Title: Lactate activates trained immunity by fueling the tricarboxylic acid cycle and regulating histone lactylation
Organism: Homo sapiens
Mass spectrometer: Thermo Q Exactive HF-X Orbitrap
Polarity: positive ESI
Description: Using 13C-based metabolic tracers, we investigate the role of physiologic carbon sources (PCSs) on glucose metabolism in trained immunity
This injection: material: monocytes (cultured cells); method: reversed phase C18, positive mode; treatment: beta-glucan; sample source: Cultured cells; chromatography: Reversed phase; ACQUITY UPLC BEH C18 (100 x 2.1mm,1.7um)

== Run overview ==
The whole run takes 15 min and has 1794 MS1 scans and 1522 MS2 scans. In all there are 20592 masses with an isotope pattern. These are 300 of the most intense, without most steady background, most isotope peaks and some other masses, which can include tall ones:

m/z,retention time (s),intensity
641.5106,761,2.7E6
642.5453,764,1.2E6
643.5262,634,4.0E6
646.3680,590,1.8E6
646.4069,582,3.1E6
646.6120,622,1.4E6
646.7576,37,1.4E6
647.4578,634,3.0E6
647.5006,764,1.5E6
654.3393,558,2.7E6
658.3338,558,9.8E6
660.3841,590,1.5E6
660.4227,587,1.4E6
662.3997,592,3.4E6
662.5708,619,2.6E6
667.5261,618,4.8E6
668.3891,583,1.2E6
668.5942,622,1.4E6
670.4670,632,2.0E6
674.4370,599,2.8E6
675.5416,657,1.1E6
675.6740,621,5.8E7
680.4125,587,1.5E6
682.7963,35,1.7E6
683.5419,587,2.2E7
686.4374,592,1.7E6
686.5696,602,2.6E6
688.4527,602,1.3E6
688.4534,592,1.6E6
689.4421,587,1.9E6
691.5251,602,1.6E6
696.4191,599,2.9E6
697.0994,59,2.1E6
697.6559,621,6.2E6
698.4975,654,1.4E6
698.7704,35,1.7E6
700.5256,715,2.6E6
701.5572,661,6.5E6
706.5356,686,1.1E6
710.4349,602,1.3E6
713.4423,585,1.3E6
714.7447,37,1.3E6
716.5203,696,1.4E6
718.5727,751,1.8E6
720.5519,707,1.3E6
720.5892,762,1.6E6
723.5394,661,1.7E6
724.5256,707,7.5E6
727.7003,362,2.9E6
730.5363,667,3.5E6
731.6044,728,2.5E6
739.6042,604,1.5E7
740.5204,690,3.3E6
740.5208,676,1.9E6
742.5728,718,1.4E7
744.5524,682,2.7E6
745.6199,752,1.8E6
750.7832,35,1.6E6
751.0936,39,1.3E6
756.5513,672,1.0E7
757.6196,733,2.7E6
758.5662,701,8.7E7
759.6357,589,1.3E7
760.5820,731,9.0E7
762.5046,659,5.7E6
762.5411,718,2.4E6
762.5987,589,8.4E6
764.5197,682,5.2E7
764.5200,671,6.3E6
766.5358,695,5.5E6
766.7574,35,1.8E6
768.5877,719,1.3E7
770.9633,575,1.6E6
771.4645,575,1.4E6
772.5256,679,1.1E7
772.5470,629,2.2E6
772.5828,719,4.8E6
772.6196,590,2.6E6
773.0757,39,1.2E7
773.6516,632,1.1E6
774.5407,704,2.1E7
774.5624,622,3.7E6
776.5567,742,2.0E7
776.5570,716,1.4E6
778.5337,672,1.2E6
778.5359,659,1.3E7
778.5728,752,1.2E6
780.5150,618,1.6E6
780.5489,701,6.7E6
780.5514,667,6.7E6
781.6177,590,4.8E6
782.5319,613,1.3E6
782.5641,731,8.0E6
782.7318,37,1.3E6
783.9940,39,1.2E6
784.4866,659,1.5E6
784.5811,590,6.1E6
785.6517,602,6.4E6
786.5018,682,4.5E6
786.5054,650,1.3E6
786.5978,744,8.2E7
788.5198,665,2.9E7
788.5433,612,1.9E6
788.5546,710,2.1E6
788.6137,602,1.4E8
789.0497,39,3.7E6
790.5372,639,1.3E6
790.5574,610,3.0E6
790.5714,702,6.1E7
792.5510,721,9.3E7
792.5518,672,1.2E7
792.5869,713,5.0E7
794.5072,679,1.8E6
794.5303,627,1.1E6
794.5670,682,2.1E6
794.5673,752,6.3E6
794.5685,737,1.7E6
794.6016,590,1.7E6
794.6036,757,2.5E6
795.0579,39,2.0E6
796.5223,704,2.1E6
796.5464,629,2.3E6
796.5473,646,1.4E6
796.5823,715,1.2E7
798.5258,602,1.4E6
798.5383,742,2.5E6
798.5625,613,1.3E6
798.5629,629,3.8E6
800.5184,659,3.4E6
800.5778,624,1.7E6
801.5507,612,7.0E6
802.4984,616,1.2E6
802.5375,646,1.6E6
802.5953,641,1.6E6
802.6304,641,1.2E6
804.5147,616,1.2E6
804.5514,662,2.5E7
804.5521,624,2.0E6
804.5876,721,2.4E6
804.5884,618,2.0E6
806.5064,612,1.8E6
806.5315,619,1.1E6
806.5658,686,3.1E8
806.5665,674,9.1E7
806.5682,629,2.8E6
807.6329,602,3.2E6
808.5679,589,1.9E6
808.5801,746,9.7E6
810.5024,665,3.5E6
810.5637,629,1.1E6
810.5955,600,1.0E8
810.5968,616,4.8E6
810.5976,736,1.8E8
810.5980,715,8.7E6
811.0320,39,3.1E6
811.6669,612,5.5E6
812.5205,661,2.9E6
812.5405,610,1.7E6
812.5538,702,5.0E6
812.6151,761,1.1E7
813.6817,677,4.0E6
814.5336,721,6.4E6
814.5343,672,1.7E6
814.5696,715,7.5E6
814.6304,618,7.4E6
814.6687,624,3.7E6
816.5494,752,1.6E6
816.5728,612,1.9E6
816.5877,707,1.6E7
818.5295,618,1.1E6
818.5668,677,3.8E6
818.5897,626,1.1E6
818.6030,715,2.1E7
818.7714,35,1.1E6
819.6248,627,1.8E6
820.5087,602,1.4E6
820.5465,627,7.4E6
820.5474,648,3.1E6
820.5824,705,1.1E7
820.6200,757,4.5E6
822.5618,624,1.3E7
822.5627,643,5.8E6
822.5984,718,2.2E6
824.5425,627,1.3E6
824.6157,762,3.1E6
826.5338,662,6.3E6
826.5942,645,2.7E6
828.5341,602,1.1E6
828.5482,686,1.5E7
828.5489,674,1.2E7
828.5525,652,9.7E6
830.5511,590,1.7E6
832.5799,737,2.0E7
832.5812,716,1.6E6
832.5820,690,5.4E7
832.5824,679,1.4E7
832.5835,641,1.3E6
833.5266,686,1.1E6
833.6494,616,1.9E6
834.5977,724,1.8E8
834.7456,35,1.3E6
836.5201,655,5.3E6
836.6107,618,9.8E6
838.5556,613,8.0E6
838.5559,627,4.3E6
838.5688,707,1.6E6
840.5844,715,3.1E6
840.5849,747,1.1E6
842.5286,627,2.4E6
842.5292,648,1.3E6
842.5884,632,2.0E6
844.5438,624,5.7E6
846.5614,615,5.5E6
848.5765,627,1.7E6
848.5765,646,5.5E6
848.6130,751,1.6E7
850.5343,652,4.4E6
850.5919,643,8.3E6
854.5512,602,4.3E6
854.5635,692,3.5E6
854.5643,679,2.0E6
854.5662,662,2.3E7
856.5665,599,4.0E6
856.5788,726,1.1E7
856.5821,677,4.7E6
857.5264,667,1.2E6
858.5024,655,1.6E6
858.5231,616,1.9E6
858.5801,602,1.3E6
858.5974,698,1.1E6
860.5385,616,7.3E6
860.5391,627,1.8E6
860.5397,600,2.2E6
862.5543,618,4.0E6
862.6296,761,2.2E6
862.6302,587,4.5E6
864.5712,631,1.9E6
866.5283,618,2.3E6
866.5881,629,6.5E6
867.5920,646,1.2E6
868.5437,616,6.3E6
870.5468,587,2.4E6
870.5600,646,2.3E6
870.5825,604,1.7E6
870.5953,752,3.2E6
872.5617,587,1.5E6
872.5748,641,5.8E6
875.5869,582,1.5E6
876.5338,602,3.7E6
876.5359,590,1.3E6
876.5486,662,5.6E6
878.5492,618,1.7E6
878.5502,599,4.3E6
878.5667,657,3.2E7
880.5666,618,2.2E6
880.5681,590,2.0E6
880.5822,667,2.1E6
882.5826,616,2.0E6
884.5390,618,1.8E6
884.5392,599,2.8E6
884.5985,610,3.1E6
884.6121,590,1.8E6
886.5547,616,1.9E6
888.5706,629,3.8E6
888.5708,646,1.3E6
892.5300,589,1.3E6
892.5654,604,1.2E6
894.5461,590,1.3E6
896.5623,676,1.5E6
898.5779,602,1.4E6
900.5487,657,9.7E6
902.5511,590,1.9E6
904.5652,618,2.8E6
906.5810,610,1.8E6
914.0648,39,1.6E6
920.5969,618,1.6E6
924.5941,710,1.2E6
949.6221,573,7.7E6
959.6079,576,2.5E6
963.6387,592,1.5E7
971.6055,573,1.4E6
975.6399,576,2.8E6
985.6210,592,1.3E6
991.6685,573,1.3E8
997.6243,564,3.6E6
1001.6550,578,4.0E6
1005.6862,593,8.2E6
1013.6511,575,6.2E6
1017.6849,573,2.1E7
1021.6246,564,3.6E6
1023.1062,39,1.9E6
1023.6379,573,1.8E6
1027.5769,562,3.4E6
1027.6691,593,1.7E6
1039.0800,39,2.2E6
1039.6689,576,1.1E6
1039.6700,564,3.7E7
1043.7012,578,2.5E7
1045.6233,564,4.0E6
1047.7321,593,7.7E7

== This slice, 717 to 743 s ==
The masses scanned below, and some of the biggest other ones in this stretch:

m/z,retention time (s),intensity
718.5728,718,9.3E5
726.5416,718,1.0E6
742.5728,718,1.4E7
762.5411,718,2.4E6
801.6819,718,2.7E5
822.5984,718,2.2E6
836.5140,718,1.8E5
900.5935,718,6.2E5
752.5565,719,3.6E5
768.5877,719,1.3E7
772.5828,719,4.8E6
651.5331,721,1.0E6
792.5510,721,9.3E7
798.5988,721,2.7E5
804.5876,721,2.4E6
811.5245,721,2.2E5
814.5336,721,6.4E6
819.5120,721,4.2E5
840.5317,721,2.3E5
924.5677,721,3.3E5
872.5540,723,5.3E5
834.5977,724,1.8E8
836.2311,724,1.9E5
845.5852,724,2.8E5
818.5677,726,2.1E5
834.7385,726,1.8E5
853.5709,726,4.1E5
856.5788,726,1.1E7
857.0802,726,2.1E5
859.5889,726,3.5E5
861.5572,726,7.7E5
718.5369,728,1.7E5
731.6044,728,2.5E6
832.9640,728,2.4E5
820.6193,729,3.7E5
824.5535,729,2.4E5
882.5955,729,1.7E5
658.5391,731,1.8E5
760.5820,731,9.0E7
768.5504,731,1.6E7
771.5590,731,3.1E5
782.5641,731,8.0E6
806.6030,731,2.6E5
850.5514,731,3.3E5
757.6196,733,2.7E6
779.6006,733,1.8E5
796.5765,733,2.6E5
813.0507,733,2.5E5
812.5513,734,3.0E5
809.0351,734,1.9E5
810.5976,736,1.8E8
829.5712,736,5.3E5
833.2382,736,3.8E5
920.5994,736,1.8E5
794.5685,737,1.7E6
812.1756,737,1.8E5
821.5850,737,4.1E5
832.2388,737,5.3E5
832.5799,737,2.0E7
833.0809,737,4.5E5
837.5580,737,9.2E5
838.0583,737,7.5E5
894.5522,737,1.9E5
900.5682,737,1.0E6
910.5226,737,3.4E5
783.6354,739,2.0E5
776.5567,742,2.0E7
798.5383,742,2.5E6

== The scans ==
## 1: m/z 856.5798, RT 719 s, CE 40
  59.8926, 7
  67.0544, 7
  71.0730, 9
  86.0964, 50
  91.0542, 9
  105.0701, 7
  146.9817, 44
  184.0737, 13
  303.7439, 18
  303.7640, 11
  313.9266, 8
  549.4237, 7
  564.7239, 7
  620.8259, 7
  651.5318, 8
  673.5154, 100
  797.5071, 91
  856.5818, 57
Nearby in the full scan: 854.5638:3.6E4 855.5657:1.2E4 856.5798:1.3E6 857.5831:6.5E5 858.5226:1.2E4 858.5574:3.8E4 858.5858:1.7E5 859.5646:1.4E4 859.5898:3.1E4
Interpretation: C48H84NNaO8P+; most likely C48H84NO8P as [M+Na]+. No structure assigned. Confidence 0.87. Class: Glycerophospholipids.
Peak assignments:
67.0544 C5H7+
86.0964 C5H12N+
91.0542 C7H7+
105.0701 C8H9+
146.9817 C2H5NaO4P+
797.5071 C45H75NaO8P+ loss of C3H9N
856.5818 C48H84NNaO8P+ precursor

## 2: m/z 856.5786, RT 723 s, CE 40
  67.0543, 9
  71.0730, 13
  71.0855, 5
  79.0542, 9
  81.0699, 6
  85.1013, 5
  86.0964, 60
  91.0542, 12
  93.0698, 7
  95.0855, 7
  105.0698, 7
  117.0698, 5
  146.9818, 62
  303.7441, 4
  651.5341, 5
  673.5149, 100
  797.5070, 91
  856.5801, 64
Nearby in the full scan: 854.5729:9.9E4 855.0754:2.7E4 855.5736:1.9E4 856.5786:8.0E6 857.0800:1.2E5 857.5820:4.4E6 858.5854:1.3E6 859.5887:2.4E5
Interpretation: C48H84NNaO8P+; most likely C48H84NO8P as [M+Na]+. No structure assigned. Confidence 0.91. Class: Glycerophospholipids.
Peak assignments:
67.0543 C5H7+
71.0855 C5H11+
79.0542 C6H7+
81.0699 C6H9+
85.1013 C6H13+
86.0964 C5H12N+
91.0542 C7H7+
93.0698 C7H9+
95.0855 C7H11+
105.0698 C8H9+
117.0698 C9H9+
146.9818 C2H5NaO4P+
797.5070 C45H75NaO8P+ loss of C3H9N
856.5801 C48H84NNaO8P+ precursor

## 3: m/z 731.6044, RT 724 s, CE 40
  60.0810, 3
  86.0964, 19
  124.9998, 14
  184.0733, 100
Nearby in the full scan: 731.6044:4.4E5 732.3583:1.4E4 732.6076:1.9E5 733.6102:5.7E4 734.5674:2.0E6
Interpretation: Lipid: SM 36:1;O2 (C41H83N2O6P, [M+H]+). Sum composition; the individual chains are not resolved.
Peak assignments:
86.0964 C5H12N+

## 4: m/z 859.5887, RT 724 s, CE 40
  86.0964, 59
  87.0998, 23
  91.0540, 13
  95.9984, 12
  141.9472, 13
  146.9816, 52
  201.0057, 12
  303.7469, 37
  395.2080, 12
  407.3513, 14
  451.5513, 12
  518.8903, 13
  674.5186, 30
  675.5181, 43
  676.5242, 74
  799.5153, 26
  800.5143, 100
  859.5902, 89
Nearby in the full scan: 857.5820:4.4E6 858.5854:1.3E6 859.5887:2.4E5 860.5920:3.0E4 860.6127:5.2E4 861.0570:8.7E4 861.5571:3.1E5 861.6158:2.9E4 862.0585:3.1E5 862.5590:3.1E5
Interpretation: Mass differences fit C3H9N to 800.5143. Fragments with one fitting formula: 91.0540 C7H7+, 86.0964 C5H12N+. Formula: undetermined. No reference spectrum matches.

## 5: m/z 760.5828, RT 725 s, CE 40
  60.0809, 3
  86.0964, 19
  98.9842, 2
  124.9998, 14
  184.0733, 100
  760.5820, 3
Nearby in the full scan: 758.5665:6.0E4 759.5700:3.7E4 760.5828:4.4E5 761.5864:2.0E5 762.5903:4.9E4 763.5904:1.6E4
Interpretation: Lipid: PC 34:1 (C42H82NO8P, [M+H]+). Sum composition; the individual chains are not resolved.
Peak assignments:
86.0964 C5H12N+
760.5820 C42H83NO8P+ precursor

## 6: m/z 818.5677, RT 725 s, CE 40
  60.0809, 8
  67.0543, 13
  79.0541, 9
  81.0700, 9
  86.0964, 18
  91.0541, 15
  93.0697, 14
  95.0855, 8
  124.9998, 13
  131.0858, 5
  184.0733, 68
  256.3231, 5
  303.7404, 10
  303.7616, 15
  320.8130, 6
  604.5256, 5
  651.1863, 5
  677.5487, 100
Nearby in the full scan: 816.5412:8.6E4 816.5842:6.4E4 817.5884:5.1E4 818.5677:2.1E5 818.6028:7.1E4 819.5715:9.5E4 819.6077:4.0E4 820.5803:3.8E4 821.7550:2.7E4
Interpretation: Composition C47H81NO8P+; not identified further. Confidence 0.96. Class: Glycerophospholipids.
Peak assignments:
60.0809 C3H10N+
67.0543 C5H7+
79.0541 C6H7+
81.0700 C6H9+
86.0964 C5H12N+
91.0541 C7H7+
93.0697 C7H9+
95.0855 C7H11+
131.0858 C10H11+

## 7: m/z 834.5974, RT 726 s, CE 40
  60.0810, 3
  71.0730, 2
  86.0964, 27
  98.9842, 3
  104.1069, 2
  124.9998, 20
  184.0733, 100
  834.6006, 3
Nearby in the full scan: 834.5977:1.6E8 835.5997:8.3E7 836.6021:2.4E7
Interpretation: Appears at about the same time as scan 1, and together they fit one molecule, C48H84NO8P, as [M+Na]+ there and [M+H]+ here. PC 40:6, C48H84NO8P, [M+H]+; phosphatidylcholine by its class-specific fragments. Sum composition; the individual chains are not resolved.
Peak assignments:
86.0964 C5H12N+
834.6006 C48H85NO8P+ precursor

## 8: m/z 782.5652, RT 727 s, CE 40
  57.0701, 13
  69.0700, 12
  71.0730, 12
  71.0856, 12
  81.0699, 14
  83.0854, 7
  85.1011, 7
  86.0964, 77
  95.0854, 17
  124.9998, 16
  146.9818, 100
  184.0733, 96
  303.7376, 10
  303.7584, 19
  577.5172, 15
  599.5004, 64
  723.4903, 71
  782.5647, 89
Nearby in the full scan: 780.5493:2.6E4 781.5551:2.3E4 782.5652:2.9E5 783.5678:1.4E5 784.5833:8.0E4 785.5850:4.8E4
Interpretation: Elutes with scan 5, and the two masses fit one molecule, C42H82NO8P, as [M+H]+ there and [M+Na]+ here. So this ion is probably C42H82NNaO8P+.
Peak assignments:
57.0701 C4H9+
69.0700 C5H9+
71.0856 C5H11+
81.0699 C6H9+
83.0854 C6H11+
85.1011 C6H13+
86.0964 C5H12N+
95.0854 C7H11+
146.9818 C2H5NaO4P+
723.4903 C39H73NaO8P+ loss of C3H9N
782.5647 C42H82NNaO8P+ precursor

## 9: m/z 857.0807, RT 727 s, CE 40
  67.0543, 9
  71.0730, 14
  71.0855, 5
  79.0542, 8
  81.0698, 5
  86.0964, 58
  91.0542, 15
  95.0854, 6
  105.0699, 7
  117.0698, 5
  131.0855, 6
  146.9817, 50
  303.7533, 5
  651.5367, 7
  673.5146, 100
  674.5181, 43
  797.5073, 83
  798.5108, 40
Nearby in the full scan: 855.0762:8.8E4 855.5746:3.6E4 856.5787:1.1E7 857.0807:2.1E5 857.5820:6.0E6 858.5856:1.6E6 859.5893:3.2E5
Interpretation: Fragments with one fitting formula: 131.0855 C10H11+, 105.0699 C8H9+, 95.0854 C7H11+, 91.0542 C7H7+, 86.0964 C5H12N+, 81.0698 C6H9+, 79.0542 C6H7+, 71.0855 C5H11+, 67.0543 C5H7+. Formula: undetermined. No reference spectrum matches. The spectrum may be mixed.

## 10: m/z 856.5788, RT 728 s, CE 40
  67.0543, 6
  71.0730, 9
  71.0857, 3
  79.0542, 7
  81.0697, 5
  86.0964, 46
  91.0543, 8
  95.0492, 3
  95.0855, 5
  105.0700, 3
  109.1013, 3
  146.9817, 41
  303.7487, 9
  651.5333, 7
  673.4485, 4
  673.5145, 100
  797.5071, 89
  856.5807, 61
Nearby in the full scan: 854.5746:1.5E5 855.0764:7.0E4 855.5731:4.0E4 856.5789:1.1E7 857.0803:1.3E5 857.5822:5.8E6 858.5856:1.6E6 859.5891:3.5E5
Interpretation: Comes out with scan 7, and the two masses fit one molecule, C48H84NO8P, as [M+H]+ there and [M+Na]+ here. That would make the ion C48H84NNaO8P+.
Peak assignments:
67.0543 C5H7+
79.0542 C6H7+
81.0697 C6H9+
86.0964 C5H12N+
91.0543 C7H7+
95.0855 C7H11+
146.9817 C2H5NaO4P+
797.5071 C45H75NaO8P+ loss of C3H9N
856.5807 C48H84NNaO8P+ precursor

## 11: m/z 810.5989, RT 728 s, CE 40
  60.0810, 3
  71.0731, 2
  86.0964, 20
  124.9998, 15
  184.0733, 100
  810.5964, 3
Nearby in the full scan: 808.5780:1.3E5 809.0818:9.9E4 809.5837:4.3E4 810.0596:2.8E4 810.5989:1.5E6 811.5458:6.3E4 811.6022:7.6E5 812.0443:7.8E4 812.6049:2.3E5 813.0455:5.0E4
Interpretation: Lipid: PC 38:4 (C46H84NO8P, [M+H]+). Sum composition; the individual chains are not resolved.
Peak assignments:
86.0964 C5H12N+
810.5964 C46H85NO8P+ precursor

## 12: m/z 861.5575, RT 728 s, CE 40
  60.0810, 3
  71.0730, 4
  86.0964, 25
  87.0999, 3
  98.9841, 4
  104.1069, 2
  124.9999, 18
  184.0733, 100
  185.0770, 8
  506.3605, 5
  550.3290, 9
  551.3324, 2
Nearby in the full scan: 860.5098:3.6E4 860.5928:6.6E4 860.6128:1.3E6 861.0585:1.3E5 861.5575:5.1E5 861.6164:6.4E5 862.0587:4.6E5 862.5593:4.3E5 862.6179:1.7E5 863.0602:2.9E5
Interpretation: Likely multiply charged ion. Another ion of the same compound would help confirm this. Confidence 0.90. The spectrum may be mixed.

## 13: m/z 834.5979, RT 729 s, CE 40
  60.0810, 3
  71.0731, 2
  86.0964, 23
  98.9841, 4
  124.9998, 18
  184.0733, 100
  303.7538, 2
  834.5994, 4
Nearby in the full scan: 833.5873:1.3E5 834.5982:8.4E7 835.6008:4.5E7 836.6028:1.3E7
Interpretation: Appears at about the same time as scan 1, and together they fit one molecule, C48H84NO8P, as [M+Na]+ there and [M+H]+ here. PC 40:6, C48H84NO8P, [M+H]+; phosphatidylcholine by its class-specific fragments.
Peak assignments:
86.0964 C5H12N+
834.5994 C48H85NO8P+ precursor

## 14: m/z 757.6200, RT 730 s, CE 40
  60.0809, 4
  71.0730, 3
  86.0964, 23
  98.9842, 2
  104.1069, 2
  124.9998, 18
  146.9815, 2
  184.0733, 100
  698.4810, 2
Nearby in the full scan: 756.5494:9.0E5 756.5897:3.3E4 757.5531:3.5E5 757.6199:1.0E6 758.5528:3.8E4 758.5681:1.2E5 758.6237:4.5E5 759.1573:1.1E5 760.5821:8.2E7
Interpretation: Lipid SM 38:2;O2 (C43H85N2O6P, [M+H]+); chains and positions are not fixed. Confidence 0.98.
Peak assignments:
86.0964 C5H12N+

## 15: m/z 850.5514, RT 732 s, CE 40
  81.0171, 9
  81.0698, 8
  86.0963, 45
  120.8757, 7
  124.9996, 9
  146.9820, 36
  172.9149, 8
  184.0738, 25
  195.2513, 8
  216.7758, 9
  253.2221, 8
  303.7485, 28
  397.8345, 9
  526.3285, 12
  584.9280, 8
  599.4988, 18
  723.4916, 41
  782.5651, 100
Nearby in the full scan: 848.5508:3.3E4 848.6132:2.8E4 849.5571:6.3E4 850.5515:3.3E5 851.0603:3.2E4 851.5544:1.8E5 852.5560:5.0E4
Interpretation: Fragments with one fitting formula: 86.0963 C5H12N+, 81.0698 C6H9+. Formula: undetermined. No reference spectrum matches.

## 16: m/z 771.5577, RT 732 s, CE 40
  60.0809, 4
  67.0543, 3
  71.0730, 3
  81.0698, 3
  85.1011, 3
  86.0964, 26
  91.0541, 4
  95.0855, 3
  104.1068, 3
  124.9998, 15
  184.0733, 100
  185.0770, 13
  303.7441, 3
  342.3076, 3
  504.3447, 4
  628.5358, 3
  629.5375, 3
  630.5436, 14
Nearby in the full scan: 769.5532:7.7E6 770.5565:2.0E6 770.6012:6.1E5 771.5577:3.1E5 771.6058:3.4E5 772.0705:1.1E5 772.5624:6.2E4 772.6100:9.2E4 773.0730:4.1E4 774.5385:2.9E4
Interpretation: Tentative composition C42H80N2O8P+. Confidence 0.57. The spectrum may be mixed.
Peak assignments:
86.0964 C5H12N+
504.3447 C26H51NO6P+
630.5436 C40H72NO4+

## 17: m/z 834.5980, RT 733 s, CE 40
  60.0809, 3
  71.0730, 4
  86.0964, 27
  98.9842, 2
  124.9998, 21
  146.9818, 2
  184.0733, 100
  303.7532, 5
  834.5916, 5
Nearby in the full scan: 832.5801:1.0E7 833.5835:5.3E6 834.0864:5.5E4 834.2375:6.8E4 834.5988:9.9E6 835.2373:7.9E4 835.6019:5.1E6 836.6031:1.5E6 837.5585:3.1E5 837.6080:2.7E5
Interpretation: This mass peaks at the same time as that of scan 1, and together they fit one molecule, C48H84NO8P, as [M+Na]+ there and [M+H]+ here. Lipid PC 40:6 (C48H84NO8P, [M+H]+); chains and positions are not fixed. Confidence 0.98.
Peak assignments:
86.0964 C5H12N+
834.5916 C48H85NO8P+ precursor

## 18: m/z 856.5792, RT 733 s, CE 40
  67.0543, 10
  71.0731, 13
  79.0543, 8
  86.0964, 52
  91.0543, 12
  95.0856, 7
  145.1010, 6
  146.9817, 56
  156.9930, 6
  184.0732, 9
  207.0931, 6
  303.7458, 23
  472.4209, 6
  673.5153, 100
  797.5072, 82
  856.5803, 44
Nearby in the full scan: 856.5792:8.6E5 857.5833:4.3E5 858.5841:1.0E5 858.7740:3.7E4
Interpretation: Appears at about the same time as scan 7, and the two masses fit one molecule, C48H84NO8P, as [M+H]+ there and [M+Na]+ here. The ion is then C48H84NNaO8P+.
Peak assignments:
67.0543 C5H7+
79.0543 C6H7+
86.0964 C5H12N+
91.0543 C7H7+
95.0856 C7H11+
145.1010 C11H13+
146.9817 C2H5NaO4P+
797.5072 C45H75NaO8P+ loss of C3H9N
856.5803 C48H84NNaO8P+ precursor

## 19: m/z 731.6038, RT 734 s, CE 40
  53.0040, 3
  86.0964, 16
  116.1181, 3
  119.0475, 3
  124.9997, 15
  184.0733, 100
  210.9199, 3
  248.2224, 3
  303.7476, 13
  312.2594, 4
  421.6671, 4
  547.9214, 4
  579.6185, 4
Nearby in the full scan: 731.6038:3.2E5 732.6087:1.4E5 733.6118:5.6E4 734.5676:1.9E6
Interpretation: Lipid: SM 36:1;O2 (C41H83N2O6P, [M+H]+). Only the total of carbons and double bonds is known.
Peak assignments:
86.0964 C5H12N+

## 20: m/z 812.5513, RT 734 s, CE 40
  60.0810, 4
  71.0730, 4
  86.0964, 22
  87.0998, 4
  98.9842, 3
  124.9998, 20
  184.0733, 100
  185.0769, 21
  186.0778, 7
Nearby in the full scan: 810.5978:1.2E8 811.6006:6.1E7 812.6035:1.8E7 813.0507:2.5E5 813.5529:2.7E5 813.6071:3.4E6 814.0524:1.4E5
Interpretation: Likely multiply charged ion. Another ion of the same compound would help confirm this. Confidence 0.90. The spectrum may be mixed.

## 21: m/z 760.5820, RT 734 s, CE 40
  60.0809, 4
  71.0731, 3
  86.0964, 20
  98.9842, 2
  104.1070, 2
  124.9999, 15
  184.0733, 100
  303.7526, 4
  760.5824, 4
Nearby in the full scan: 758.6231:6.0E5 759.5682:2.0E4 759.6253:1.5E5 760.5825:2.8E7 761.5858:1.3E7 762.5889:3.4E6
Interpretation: [M+H]+ of PC 34:1, C42H82NO8P (rule-based lipid annotation). Only the total of carbons and double bonds is known.
Peak assignments:
86.0964 C5H12N+
760.5824 C42H83NO8P+ precursor

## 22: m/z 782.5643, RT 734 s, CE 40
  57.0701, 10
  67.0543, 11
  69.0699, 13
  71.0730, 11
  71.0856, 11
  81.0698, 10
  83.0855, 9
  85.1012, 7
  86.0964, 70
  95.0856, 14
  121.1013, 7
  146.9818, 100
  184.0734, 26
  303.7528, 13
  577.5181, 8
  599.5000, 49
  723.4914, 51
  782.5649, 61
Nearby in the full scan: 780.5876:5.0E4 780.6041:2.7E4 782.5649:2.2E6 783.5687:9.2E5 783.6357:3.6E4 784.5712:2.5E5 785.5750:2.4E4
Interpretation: Comes out with scan 5, and the two masses fit one molecule, C42H82NO8P, as [M+H]+ there and [M+Na]+ here. So this ion is probably C42H82NNaO8P+.
Peak assignments:
57.0701 C4H9+
67.0543 C5H7+
69.0699 C5H9+
71.0856 C5H11+
81.0698 C6H9+
83.0855 C6H11+
85.1012 C6H13+
86.0964 C5H12N+
95.0856 C7H11+
121.1013 C9H13+
146.9818 C2H5NaO4P+
723.4914 C39H73NaO8P+ loss of C3H9N
782.5649 C42H82NNaO8P+ precursor

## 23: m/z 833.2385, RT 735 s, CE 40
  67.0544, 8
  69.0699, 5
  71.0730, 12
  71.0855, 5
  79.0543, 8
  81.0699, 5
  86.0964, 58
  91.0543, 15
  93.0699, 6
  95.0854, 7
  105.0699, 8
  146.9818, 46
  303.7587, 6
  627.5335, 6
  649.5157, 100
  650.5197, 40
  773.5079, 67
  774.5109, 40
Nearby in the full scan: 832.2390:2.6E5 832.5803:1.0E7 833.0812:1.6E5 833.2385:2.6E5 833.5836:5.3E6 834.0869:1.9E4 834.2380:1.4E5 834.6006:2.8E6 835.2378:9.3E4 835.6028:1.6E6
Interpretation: Fragments with one fitting formula: 105.0699 C8H9+, 95.0854 C7H11+, 93.0699 C7H9+, 91.0543 C7H7+, 86.0964 C5H12N+, 81.0699 C6H9+, 79.0543 C6H7+, 71.0855 C5H11+, 67.0544 C5H7+. Formula: undetermined. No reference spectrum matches. The spectrum may be mixed.

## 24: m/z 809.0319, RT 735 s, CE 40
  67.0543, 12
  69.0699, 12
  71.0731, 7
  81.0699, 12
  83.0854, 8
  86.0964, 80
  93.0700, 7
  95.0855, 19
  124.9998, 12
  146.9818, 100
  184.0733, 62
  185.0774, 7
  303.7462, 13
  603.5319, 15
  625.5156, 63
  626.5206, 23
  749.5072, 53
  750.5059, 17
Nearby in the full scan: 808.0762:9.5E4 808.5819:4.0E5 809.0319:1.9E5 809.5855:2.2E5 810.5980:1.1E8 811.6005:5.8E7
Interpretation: Fragments with one fitting formula: 95.0855 C7H11+, 93.0700 C7H9+, 86.0964 C5H12N+, 83.0854 C6H11+, 81.0699 C6H9+, 69.0699 C5H9+, 67.0543 C5H7+. Formula: undetermined. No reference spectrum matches. The spectrum may be mixed.

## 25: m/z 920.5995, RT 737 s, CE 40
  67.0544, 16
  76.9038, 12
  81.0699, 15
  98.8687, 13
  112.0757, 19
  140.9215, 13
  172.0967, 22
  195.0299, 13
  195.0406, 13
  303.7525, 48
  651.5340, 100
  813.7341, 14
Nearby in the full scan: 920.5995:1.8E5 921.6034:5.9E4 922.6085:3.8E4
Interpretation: Fragments with one fitting formula: 112.0757 C6H10NO+, 81.0699 C6H9+, 67.0544 C5H7+. Formula: undetermined. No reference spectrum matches.

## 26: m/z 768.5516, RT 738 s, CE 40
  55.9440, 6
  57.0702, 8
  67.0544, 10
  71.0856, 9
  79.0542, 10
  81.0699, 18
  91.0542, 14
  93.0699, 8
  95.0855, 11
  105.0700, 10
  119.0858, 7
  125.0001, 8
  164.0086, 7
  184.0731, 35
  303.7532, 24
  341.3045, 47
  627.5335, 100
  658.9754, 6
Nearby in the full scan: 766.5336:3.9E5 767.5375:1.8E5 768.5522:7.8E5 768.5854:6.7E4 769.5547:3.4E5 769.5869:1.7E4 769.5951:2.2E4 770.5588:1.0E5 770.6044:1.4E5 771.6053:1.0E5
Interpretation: Composition C43H79NO8P+; not identified further. Confidence 0.99.
Peak assignments:
57.0702 C4H9+
67.0544 C5H7+
71.0856 C5H11+
79.0542 C6H7+
81.0699 C6H9+
91.0542 C7H7+
93.0699 C7H9+
95.0855 C7H11+
105.0700 C8H9+
119.0858 C9H11+
341.3045 C21H41O3+
627.5335 C41H71O4+

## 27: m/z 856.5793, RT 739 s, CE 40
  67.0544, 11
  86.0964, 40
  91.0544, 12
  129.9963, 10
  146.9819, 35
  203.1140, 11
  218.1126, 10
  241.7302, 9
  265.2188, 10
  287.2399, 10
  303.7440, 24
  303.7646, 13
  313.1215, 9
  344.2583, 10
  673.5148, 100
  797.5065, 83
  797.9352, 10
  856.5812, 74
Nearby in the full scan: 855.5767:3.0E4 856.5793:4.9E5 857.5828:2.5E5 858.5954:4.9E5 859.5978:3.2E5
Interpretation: This mass peaks at the same time as that of scan 7, and together they fit one molecule, C48H84NO8P, as [M+H]+ there and [M+Na]+ here. So this ion is probably C48H84NNaO8P+.
Peak assignments:
67.0544 C5H7+
86.0964 C5H12N+
91.0544 C7H7+
146.9819 C2H5NaO4P+
344.2583 C22H34NO2+
797.5065 C45H75NaO8P+ loss of C3H9N
856.5812 C48H84NNaO8P+ precursor

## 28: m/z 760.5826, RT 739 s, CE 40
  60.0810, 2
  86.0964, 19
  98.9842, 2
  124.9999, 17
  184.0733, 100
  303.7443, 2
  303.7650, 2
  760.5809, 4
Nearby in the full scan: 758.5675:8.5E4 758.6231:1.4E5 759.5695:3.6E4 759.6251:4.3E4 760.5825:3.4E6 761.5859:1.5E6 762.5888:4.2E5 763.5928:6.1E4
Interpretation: Level 3: PC 34:1 | C42H82NO8P | [M+H]+.
Peak assignments:
86.0964 C5H12N+
760.5809 C42H83NO8P+ precursor

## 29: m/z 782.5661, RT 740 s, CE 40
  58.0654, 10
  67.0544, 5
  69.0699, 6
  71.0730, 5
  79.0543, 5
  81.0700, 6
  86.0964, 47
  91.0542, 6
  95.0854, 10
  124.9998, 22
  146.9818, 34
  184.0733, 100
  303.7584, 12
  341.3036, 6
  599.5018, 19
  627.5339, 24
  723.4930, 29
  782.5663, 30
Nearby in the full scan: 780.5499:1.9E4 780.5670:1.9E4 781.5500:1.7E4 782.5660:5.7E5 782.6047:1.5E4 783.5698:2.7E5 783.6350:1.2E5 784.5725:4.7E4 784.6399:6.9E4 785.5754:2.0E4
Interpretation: This mass peaks at the same time as that of scan 5, and the two masses fit one molecule, C42H82NO8P, as [M+H]+ there and [M+Na]+ here. That would make the ion C42H82NNaO8P+.
Peak assignments:
58.0654 C3H8N+
67.0544 C5H7+
69.0699 C5H9+
79.0543 C6H7+
81.0700 C6H9+
86.0964 C5H12N+
91.0542 C7H7+
95.0854 C7H11+
146.9818 C2H5NaO4P+
341.3036 C21H41O3+
723.4930 C39H73NaO8P+ loss of C3H9N
782.5663 C42H82NNaO8P+ precursor

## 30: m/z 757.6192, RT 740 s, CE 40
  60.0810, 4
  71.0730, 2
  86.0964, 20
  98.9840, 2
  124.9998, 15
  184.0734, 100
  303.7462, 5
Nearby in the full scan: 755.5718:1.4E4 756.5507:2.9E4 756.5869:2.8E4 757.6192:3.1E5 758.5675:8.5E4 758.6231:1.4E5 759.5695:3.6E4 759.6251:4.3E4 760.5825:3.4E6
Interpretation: Fragments are those of a sphingomyelin. Mass fits SM 38:2;O2, C43H85N2O6P, as [M+H]+. Sum composition; the individual chains are not resolved.
Peak assignments:
86.0964 C5H12N+

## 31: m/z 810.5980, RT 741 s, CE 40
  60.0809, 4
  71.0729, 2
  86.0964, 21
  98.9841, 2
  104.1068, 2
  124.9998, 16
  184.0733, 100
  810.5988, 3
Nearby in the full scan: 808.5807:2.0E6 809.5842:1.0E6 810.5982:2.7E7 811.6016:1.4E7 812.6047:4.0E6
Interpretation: Lipid: PC 38:4 (C46H84NO8P, [M+H]+). Only the total of carbons and double bonds is known.
Peak assignments:
86.0964 C5H12N+
810.5988 C46H85NO8P+ precursor

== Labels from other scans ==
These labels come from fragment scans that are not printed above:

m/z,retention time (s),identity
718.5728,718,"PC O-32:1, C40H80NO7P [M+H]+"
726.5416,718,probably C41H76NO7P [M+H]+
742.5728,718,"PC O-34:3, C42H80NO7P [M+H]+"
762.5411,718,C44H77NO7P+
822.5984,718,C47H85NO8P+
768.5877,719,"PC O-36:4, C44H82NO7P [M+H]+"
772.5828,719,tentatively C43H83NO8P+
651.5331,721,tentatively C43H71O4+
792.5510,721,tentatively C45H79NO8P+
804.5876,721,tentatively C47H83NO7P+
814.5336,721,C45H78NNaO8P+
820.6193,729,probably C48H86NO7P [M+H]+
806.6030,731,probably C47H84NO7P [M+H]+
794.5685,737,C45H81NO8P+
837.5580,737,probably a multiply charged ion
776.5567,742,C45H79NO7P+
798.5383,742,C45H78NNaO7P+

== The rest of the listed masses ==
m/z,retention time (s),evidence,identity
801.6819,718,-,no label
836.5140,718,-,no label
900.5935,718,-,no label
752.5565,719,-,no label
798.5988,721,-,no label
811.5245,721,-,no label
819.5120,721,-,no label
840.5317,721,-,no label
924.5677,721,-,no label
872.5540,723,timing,probably [M+K]+ of the molecule that gives 834.5977 (PC 40:6)
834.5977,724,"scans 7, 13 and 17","PC 40:6, C48H84NO8P [M+H]+"
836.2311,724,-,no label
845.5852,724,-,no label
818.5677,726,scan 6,C47H81NO8P+
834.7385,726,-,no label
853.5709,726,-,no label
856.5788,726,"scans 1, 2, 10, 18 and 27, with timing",probably [M+Na]+ of the molecule that gives 834.5977 (PC 40:6)
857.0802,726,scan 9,no label
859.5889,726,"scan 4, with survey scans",probably an isotope peak of 856.5788
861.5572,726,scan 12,probably a multiply charged ion
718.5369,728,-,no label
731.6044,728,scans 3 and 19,"SM 36:1;O2, C41H83N2O6P [M+H]+"
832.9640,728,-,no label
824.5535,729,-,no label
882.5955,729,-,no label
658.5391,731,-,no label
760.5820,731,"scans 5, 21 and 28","PC 34:1, C42H82NO8P [M+H]+"
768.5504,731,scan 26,C43H79NO8P+
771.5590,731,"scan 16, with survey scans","probably an isotope peak of 768.5504, and not the ion that its scan alone suggests"
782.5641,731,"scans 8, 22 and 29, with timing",probably [M+Na]+ of the molecule that gives 760.5820 (PC 34:1)
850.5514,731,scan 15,no label
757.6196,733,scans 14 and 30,"SM 38:2;O2, C43H85N2O6P [M+H]+"
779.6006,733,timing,probably [M+Na]+ of the molecule that gives 757.6196 (SM 38:2;O2)
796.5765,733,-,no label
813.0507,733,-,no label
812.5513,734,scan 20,probably a multiply charged ion
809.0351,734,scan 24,no label
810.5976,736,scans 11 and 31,"PC 38:4, C46H84NO8P [M+H]+"
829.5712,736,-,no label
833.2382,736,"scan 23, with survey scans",probably an isotope peak of 832.2388
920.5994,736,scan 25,no label
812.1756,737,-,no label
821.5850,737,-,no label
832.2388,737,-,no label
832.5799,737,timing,probably [M+Na]+ of the molecule that gives 810.5976 (PC 38:4)
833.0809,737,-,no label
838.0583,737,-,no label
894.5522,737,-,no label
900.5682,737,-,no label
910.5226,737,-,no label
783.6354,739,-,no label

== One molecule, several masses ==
- At 724 s, 3 masses probably come from one molecule, PC 40:6 (C48H84NO8P): 834.5977 [M+H]+, 856.5788 [M+Na]+ and 872.5540 [M+K]+.
- At 731 s, 2 masses probably come from one molecule, PC 34:1 (C42H82NO8P): 760.5820 [M+H]+ and 782.5641 [M+Na]+.
- At 733 s, 2 masses probably come from one molecule, SM 38:2;O2 (C43H85N2O6P): 757.6196 [M+H]+ and 779.6006 [M+Na]+.
- At 736 s, 2 masses probably come from one molecule, PC 38:4 (C46H84NO8P): 810.5976 [M+H]+ and 832.5799 [M+Na]+.